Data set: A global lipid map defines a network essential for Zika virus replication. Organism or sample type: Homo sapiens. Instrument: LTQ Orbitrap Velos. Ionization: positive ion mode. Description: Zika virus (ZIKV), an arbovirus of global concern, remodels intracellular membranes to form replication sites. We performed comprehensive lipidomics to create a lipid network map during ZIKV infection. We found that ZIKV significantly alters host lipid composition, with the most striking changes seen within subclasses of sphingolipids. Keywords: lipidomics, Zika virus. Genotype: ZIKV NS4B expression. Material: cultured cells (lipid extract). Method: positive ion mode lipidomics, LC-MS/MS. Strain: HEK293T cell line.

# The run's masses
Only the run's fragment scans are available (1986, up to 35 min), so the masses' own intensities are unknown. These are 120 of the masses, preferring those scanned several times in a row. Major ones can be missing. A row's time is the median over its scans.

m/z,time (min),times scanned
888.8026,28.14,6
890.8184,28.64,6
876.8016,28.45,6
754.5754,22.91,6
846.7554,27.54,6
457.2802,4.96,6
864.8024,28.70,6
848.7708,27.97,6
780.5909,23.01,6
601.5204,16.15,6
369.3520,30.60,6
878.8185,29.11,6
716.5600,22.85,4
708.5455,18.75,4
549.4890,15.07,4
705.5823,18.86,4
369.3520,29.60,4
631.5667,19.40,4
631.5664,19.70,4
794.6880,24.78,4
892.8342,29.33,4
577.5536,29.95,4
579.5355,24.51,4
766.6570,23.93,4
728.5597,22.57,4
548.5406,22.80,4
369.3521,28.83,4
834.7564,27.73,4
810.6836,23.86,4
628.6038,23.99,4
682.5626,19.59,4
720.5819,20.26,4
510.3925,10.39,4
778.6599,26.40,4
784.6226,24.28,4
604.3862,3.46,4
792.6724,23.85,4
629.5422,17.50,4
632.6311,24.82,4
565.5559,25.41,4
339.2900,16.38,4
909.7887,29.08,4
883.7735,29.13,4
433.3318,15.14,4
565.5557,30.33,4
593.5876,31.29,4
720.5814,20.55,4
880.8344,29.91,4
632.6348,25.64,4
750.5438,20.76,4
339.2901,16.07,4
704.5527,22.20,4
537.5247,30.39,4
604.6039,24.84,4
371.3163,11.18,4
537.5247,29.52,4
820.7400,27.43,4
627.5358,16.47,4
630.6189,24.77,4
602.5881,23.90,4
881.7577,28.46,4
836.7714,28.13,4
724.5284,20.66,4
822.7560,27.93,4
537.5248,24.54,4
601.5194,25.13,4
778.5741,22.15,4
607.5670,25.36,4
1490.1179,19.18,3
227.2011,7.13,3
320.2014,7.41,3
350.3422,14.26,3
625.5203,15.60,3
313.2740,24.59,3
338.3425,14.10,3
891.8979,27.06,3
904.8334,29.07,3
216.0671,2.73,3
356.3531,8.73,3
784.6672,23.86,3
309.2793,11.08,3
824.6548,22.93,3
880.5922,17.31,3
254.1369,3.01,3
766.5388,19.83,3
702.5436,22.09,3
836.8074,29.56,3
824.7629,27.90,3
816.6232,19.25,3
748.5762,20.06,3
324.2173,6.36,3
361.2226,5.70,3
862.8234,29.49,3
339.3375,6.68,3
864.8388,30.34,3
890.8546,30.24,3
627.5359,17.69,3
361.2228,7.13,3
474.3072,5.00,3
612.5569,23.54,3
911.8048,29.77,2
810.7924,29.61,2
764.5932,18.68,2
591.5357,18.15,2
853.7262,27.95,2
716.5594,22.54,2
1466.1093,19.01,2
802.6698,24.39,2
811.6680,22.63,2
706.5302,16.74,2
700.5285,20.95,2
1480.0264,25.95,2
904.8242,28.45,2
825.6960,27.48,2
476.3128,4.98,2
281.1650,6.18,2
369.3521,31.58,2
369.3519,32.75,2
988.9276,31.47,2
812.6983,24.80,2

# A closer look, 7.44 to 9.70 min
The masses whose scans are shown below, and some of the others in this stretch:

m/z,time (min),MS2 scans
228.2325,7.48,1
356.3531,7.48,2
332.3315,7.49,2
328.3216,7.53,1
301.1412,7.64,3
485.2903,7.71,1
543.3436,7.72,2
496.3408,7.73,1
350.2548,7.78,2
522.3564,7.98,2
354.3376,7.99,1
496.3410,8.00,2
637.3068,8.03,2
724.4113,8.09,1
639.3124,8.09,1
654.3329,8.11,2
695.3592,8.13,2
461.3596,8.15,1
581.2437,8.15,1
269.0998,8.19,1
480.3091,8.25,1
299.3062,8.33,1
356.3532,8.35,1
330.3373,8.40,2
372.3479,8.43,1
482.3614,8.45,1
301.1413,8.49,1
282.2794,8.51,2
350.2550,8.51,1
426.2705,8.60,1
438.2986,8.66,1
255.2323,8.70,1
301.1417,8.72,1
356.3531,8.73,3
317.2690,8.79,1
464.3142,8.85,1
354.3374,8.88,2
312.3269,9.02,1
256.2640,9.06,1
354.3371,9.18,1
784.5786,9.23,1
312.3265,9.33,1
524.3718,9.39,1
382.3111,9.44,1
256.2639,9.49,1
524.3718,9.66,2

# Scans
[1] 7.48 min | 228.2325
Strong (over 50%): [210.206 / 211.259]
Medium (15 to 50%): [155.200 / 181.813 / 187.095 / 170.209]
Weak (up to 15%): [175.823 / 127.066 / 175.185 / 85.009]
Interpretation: Tentative composition C14H30NO+. A better scan would help confirm this. Some main peaks are unassigned, so the spectrum may be mixed.

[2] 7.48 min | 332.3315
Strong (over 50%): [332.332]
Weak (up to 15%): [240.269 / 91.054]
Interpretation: Benzyl-dimethyl-tetradecylammonium, CCCCCCCCCCCCCC[N+](C)(C)Cc1ccccc1 or a close isomer (C23H42N, [M]+). Estimated probability 0.96. Likely class: Benzene and substituted derivatives.

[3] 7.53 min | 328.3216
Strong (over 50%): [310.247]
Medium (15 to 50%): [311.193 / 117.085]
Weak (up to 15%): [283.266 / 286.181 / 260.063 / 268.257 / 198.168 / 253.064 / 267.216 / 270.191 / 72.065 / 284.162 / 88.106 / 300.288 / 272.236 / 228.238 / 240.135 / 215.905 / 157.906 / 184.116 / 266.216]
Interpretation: Tentative composition C20H42NO2+. Some main peaks are unassigned, so the spectrum may be mixed.

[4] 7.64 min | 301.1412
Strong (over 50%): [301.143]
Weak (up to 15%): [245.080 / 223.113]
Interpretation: Mass differences fit C4H8 to 245.080. Ion C16H22NaO4+, likely [M+Na]+ of C16H22O4; structure open. Estimated probability 0.74. Likely class: Benzene and substituted derivatives. This ion alone may not settle the call.

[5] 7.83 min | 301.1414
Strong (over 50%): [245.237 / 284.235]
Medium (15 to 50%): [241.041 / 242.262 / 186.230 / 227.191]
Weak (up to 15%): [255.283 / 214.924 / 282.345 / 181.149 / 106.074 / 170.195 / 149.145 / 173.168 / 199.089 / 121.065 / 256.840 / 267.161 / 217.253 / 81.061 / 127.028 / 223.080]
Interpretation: The ion is C16H22NaO4+. This ion alone may not settle the call. Some main peaks are unassigned, so the spectrum may be mixed.

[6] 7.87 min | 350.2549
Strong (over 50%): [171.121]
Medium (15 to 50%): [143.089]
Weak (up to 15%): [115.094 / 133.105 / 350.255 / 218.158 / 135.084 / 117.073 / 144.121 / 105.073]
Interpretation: Tentative formulas, best first: C18H40NOS2+ 0.21. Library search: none.

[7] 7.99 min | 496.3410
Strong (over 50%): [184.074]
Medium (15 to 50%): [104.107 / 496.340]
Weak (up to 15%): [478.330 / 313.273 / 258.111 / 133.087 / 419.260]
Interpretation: [M+H]+ of LPC 16:0, C24H50NO7P (rule-based lipid annotation).

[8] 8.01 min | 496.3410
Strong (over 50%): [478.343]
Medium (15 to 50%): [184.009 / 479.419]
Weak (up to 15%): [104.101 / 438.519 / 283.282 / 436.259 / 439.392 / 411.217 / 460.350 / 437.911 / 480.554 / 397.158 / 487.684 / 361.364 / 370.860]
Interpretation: The ion is C24H51NO7P+. A better scan would help confirm this. Some main peaks are unassigned, so the spectrum may be mixed.

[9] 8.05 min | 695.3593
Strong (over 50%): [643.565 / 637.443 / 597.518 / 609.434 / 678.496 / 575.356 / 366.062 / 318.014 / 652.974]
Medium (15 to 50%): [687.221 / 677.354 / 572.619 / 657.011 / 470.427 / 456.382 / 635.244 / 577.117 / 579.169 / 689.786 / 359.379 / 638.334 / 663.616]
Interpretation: Tentative composition C35H57N2O8P2+. This ion alone may not settle the call. Some main peaks are unassigned, so the spectrum may be mixed.

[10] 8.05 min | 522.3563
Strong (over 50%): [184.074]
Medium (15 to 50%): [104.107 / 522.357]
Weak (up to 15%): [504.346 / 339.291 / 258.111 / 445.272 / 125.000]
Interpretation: LPC 18:1, C26H52NO7P, [M+H]+; lysophosphatidylcholine by its class-specific fragments.

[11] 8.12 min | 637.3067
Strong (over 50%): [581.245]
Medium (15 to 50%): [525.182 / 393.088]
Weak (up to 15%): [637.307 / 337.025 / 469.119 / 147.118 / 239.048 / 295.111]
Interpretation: Mass differences fit C4H8 to 581.245. Tentative composition C33H51O8P2+. This ion alone may not settle the call. Estimated probability 0.67.

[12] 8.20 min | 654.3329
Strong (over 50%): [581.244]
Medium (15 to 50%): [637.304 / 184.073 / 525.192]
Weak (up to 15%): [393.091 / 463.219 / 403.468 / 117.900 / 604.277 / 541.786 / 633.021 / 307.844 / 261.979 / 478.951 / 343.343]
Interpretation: Ion C33H54NO8P2+, likely [M+NH4]+ of C33H50O8P2; structure open. A better scan would help confirm this. Estimated probability 0.73.
Structure candidates for C33H50O8P2 [M+NH4]+, most likely first:
- CC(C)(C)c1ccc(OP2(=O)OCC3(CO2)COP(=O)(Oc2ccc(C(C)(C)C)cc2C(C)(C)C)OC3)c(C(C)(C)C)c1, p=28%
- something else, p=72%

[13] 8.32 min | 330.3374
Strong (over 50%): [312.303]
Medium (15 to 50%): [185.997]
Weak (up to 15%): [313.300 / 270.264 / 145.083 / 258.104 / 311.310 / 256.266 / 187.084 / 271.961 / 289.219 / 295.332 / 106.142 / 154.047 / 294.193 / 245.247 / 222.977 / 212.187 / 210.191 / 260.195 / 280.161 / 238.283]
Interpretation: The ion is C20H44NO2+. Estimated probability 0.92.

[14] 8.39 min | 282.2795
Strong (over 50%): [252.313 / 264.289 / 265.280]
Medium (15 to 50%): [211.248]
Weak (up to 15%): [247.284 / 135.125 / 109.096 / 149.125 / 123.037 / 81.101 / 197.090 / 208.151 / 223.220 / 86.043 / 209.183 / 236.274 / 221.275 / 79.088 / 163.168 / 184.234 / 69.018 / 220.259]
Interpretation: Tentative composition C18H36NO+. A better scan would help confirm this. Some main peaks are unassigned, so the spectrum may be mixed.

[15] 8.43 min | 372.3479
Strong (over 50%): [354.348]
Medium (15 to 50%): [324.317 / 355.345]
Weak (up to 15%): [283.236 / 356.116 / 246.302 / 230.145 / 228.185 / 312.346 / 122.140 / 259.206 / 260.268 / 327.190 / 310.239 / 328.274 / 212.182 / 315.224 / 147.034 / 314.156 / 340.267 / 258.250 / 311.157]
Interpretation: The ion is C22H46NO3+. A better scan would help confirm this. Some main peaks are unassigned, so the spectrum may be mixed.

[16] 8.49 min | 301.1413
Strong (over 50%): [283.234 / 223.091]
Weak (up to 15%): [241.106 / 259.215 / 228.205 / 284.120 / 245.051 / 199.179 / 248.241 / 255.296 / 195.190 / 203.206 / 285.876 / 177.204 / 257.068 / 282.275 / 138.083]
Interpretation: Tentative composition C16H22NaO4+. A better scan would help confirm this. Some main peaks are unassigned, so the spectrum may be mixed.

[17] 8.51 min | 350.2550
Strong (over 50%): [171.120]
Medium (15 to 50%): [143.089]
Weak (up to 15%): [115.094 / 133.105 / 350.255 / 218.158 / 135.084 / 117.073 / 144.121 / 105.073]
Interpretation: Tentative formulas, best first: C18H40NOS2+ 0.21. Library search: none.

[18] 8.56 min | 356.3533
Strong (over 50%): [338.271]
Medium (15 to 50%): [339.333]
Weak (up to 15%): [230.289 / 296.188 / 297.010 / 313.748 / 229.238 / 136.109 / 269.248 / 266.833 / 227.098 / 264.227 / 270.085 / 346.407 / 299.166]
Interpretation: Tentative composition C22H46NO2+.

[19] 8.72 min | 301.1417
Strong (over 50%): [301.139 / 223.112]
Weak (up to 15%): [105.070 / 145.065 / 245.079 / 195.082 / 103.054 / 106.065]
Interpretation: Low-mass fragments fit 105.070 C8H9+. Tentative formulas, best first: C16H22NaO4+ 0.16. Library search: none.

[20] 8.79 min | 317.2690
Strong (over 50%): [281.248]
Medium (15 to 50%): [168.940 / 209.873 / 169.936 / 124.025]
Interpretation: Mass differences fit 2 H2O to 281.248. Ion C18H37O4+, likely [M+H]+ of C18H36O4; structure open. Estimated probability 0.77.
Structure candidates for C18H36O4 [M+H]+, most likely first:
- 9,10-Dihydroxystearic acid, CCCCCCCCC(O)C(O)CCCCCCCC(=O)O, p=32%
- 9,12-dihydroxy stearic acid, CCCCCCC(O)CCC(O)CCCCCCCC(=O)O, p=4%
- 12,13-dihydroxy stearic acid, CCCCCC(O)C(O)CCCCCCCCCCC(=O)O, p=3%
- something else, p=61%

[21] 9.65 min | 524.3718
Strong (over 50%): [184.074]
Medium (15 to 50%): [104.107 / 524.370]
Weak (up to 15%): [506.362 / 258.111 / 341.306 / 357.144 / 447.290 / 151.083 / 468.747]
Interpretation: Level 3: LPC 18:0 | C26H54NO7P | [M+H]+.

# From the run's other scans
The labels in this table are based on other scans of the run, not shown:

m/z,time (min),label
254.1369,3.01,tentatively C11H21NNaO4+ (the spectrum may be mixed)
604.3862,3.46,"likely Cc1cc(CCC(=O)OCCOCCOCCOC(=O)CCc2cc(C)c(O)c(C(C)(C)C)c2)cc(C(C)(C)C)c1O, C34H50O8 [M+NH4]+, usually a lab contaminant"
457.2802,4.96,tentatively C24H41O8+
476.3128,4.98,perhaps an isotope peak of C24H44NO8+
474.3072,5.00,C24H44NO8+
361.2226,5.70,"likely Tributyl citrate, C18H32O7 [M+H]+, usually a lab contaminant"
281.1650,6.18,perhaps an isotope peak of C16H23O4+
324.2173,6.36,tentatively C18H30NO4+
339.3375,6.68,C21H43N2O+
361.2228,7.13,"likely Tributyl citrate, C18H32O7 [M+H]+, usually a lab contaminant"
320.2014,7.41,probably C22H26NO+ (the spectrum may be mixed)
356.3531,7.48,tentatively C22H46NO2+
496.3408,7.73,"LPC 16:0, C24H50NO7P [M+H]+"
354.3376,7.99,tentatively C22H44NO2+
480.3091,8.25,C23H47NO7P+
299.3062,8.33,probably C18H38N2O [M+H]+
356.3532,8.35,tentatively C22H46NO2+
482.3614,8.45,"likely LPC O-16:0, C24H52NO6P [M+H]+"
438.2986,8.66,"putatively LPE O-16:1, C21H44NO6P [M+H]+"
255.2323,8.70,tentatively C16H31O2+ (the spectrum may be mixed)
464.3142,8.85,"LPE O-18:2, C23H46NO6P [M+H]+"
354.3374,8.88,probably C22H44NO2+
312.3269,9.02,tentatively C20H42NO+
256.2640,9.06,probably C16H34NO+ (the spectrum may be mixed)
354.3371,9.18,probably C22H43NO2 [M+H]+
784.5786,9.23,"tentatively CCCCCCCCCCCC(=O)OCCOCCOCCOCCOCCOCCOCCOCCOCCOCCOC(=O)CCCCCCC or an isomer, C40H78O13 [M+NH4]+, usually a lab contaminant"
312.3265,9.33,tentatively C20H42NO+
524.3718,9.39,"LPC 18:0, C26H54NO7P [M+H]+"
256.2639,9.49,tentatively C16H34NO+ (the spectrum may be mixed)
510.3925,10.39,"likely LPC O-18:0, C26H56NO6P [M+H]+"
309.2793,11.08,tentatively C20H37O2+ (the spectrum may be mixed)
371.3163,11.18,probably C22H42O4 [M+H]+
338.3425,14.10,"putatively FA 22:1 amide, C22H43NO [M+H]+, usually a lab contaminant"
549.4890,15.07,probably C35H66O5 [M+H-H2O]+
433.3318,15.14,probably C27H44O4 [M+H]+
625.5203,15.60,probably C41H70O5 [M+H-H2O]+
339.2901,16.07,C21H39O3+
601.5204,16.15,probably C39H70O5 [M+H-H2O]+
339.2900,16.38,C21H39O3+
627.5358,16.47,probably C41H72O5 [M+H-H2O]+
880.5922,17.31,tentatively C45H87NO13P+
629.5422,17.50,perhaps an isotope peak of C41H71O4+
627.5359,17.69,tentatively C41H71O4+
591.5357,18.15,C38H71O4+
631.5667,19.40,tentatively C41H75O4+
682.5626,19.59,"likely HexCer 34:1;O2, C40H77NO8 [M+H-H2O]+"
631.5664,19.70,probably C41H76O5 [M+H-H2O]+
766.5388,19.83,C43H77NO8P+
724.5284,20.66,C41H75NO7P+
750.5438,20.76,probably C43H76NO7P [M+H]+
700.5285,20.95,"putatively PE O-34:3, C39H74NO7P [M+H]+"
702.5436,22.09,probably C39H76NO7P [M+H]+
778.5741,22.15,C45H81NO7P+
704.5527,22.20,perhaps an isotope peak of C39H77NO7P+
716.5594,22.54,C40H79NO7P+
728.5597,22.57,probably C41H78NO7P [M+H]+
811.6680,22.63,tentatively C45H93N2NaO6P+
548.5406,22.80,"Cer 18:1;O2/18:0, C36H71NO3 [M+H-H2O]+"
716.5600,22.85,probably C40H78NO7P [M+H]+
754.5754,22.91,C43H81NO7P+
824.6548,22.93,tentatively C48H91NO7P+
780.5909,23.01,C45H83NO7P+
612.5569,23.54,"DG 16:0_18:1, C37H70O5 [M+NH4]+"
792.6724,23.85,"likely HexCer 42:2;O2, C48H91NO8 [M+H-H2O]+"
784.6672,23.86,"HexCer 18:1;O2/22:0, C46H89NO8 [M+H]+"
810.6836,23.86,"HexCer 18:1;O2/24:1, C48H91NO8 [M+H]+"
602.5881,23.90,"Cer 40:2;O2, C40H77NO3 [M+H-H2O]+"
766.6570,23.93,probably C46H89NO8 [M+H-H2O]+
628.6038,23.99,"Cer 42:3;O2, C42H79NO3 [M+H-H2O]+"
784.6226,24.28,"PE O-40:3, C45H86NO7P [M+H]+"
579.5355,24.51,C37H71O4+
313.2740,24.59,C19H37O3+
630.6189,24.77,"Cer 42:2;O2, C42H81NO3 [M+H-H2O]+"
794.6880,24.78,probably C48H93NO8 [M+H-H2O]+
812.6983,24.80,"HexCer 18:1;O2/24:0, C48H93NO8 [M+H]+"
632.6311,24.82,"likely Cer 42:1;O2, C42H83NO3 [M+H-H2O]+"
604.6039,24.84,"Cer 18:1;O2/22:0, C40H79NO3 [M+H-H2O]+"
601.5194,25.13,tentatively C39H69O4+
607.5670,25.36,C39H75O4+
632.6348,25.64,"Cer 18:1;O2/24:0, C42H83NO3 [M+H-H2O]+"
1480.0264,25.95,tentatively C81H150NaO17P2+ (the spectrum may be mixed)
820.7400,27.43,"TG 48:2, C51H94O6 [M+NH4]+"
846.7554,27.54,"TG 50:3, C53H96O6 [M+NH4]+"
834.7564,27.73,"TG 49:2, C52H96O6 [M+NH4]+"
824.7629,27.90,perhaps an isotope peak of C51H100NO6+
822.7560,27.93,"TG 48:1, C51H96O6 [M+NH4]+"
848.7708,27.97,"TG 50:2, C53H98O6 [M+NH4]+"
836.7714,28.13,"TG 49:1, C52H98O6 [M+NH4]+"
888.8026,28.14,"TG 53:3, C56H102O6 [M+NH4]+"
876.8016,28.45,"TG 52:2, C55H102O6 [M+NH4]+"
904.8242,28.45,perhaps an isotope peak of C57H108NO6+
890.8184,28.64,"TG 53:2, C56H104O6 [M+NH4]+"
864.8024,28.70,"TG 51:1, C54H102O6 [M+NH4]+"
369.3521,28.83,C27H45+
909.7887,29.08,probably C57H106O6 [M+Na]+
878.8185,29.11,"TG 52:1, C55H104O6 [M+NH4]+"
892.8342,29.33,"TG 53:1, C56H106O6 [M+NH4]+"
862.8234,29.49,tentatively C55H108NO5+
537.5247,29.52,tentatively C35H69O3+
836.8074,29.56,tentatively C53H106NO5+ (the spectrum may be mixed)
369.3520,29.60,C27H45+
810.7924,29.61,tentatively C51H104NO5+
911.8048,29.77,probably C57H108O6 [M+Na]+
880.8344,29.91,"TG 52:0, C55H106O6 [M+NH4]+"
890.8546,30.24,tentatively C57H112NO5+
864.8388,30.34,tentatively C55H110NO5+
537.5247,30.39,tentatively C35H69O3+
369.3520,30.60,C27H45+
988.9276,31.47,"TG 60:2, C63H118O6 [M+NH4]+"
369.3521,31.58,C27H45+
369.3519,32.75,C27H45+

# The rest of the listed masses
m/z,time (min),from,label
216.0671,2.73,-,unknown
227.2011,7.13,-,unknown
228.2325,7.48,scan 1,tentatively C14H30NO+ (the spectrum may be mixed)
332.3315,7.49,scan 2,"Benzyl-dimethyl-tetradecylammonium or an isomer, C23H42N [M]+, usually a lab contaminant"
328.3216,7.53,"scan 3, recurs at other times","tentatively C20H42NO2+ (the spectrum may be mixed) (perhaps background, or a peak's tail)"
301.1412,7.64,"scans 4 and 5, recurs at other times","probably C16H22O4 [M+Na]+ (perhaps background, or a peak's tail)"
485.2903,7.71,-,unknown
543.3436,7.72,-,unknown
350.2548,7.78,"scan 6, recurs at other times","unknown (perhaps background, or a peak's tail)"
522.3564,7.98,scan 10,"LPC 18:1, C26H52NO7P [M+H]+"
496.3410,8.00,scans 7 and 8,"LPC 16:0, C24H50NO7P [M+H]+"
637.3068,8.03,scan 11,tentatively C33H51O8P2+
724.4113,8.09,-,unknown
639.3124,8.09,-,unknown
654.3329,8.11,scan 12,probably C33H50O8P2 [M+NH4]+
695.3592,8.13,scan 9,tentatively C35H57N2O8P2+ (the spectrum may be mixed)
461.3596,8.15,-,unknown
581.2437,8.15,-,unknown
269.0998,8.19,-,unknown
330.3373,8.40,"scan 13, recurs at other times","C20H44NO2+ (perhaps background, or a peak's tail)"
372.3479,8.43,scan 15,probably C22H46NO3+ (the spectrum may be mixed)
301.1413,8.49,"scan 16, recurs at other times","tentatively C16H22NaO4+ (the spectrum may be mixed) (perhaps background, or a peak's tail)"
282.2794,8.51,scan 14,tentatively C18H36NO+ (the spectrum may be mixed)
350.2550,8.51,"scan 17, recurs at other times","unknown (perhaps background, or a peak's tail)"
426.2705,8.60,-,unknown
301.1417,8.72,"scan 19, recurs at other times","unknown (perhaps background, or a peak's tail)"
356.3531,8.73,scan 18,tentatively C22H46NO2+
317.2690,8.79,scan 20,probably C18H36O4 [M+H]+
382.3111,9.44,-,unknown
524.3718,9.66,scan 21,"LPC 18:0, C26H54NO7P [M+H]+"
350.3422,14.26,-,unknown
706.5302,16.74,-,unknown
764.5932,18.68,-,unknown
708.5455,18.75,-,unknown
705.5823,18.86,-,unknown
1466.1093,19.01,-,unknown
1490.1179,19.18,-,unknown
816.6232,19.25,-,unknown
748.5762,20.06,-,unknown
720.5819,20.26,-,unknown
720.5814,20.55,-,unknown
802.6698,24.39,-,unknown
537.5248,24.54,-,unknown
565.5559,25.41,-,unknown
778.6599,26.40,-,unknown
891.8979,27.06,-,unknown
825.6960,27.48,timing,probably [M+Na]+ of the molecule that gives 820.7400 (TG 48:2)
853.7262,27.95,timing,probably [M+Na]+ of the molecule that gives 848.7708 (TG 50:2)
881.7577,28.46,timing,probably [M+Na]+ of the molecule that gives 876.8016 (TG 52:2)
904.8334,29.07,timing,probably [M+NH4]+ of the molecule that gives 909.7887 (C57H106O6)
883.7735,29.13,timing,probably [M+Na]+ of the molecule that gives 878.8185 (TG 52:1)
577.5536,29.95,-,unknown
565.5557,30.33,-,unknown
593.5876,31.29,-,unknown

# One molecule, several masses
- At 27.43 min, 2 masses probably come from one molecule, TG 48:2 (C51H94O6): 820.7400 [M+NH4]+ and 825.6960 [M+Na]+.
- At 27.97 min, 2 masses probably come from one molecule, TG 50:2 (C53H98O6): 848.7708 [M+NH4]+ and 853.7262 [M+Na]+.
- At 28.45 min, 2 masses probably come from one molecule, TG 52:2 (C55H102O6): 876.8016 [M+NH4]+ and 881.7577 [M+Na]+.
- At 29.08 min, 2 masses probably come from one molecule, C57H106O6: 909.7887 [M+Na]+ and 904.8334 [M+NH4]+.
- At 29.11 min, 2 masses probably come from one molecule, TG 52:1 (C55H104O6): 878.8185 [M+NH4]+ and 883.7735 [M+Na]+.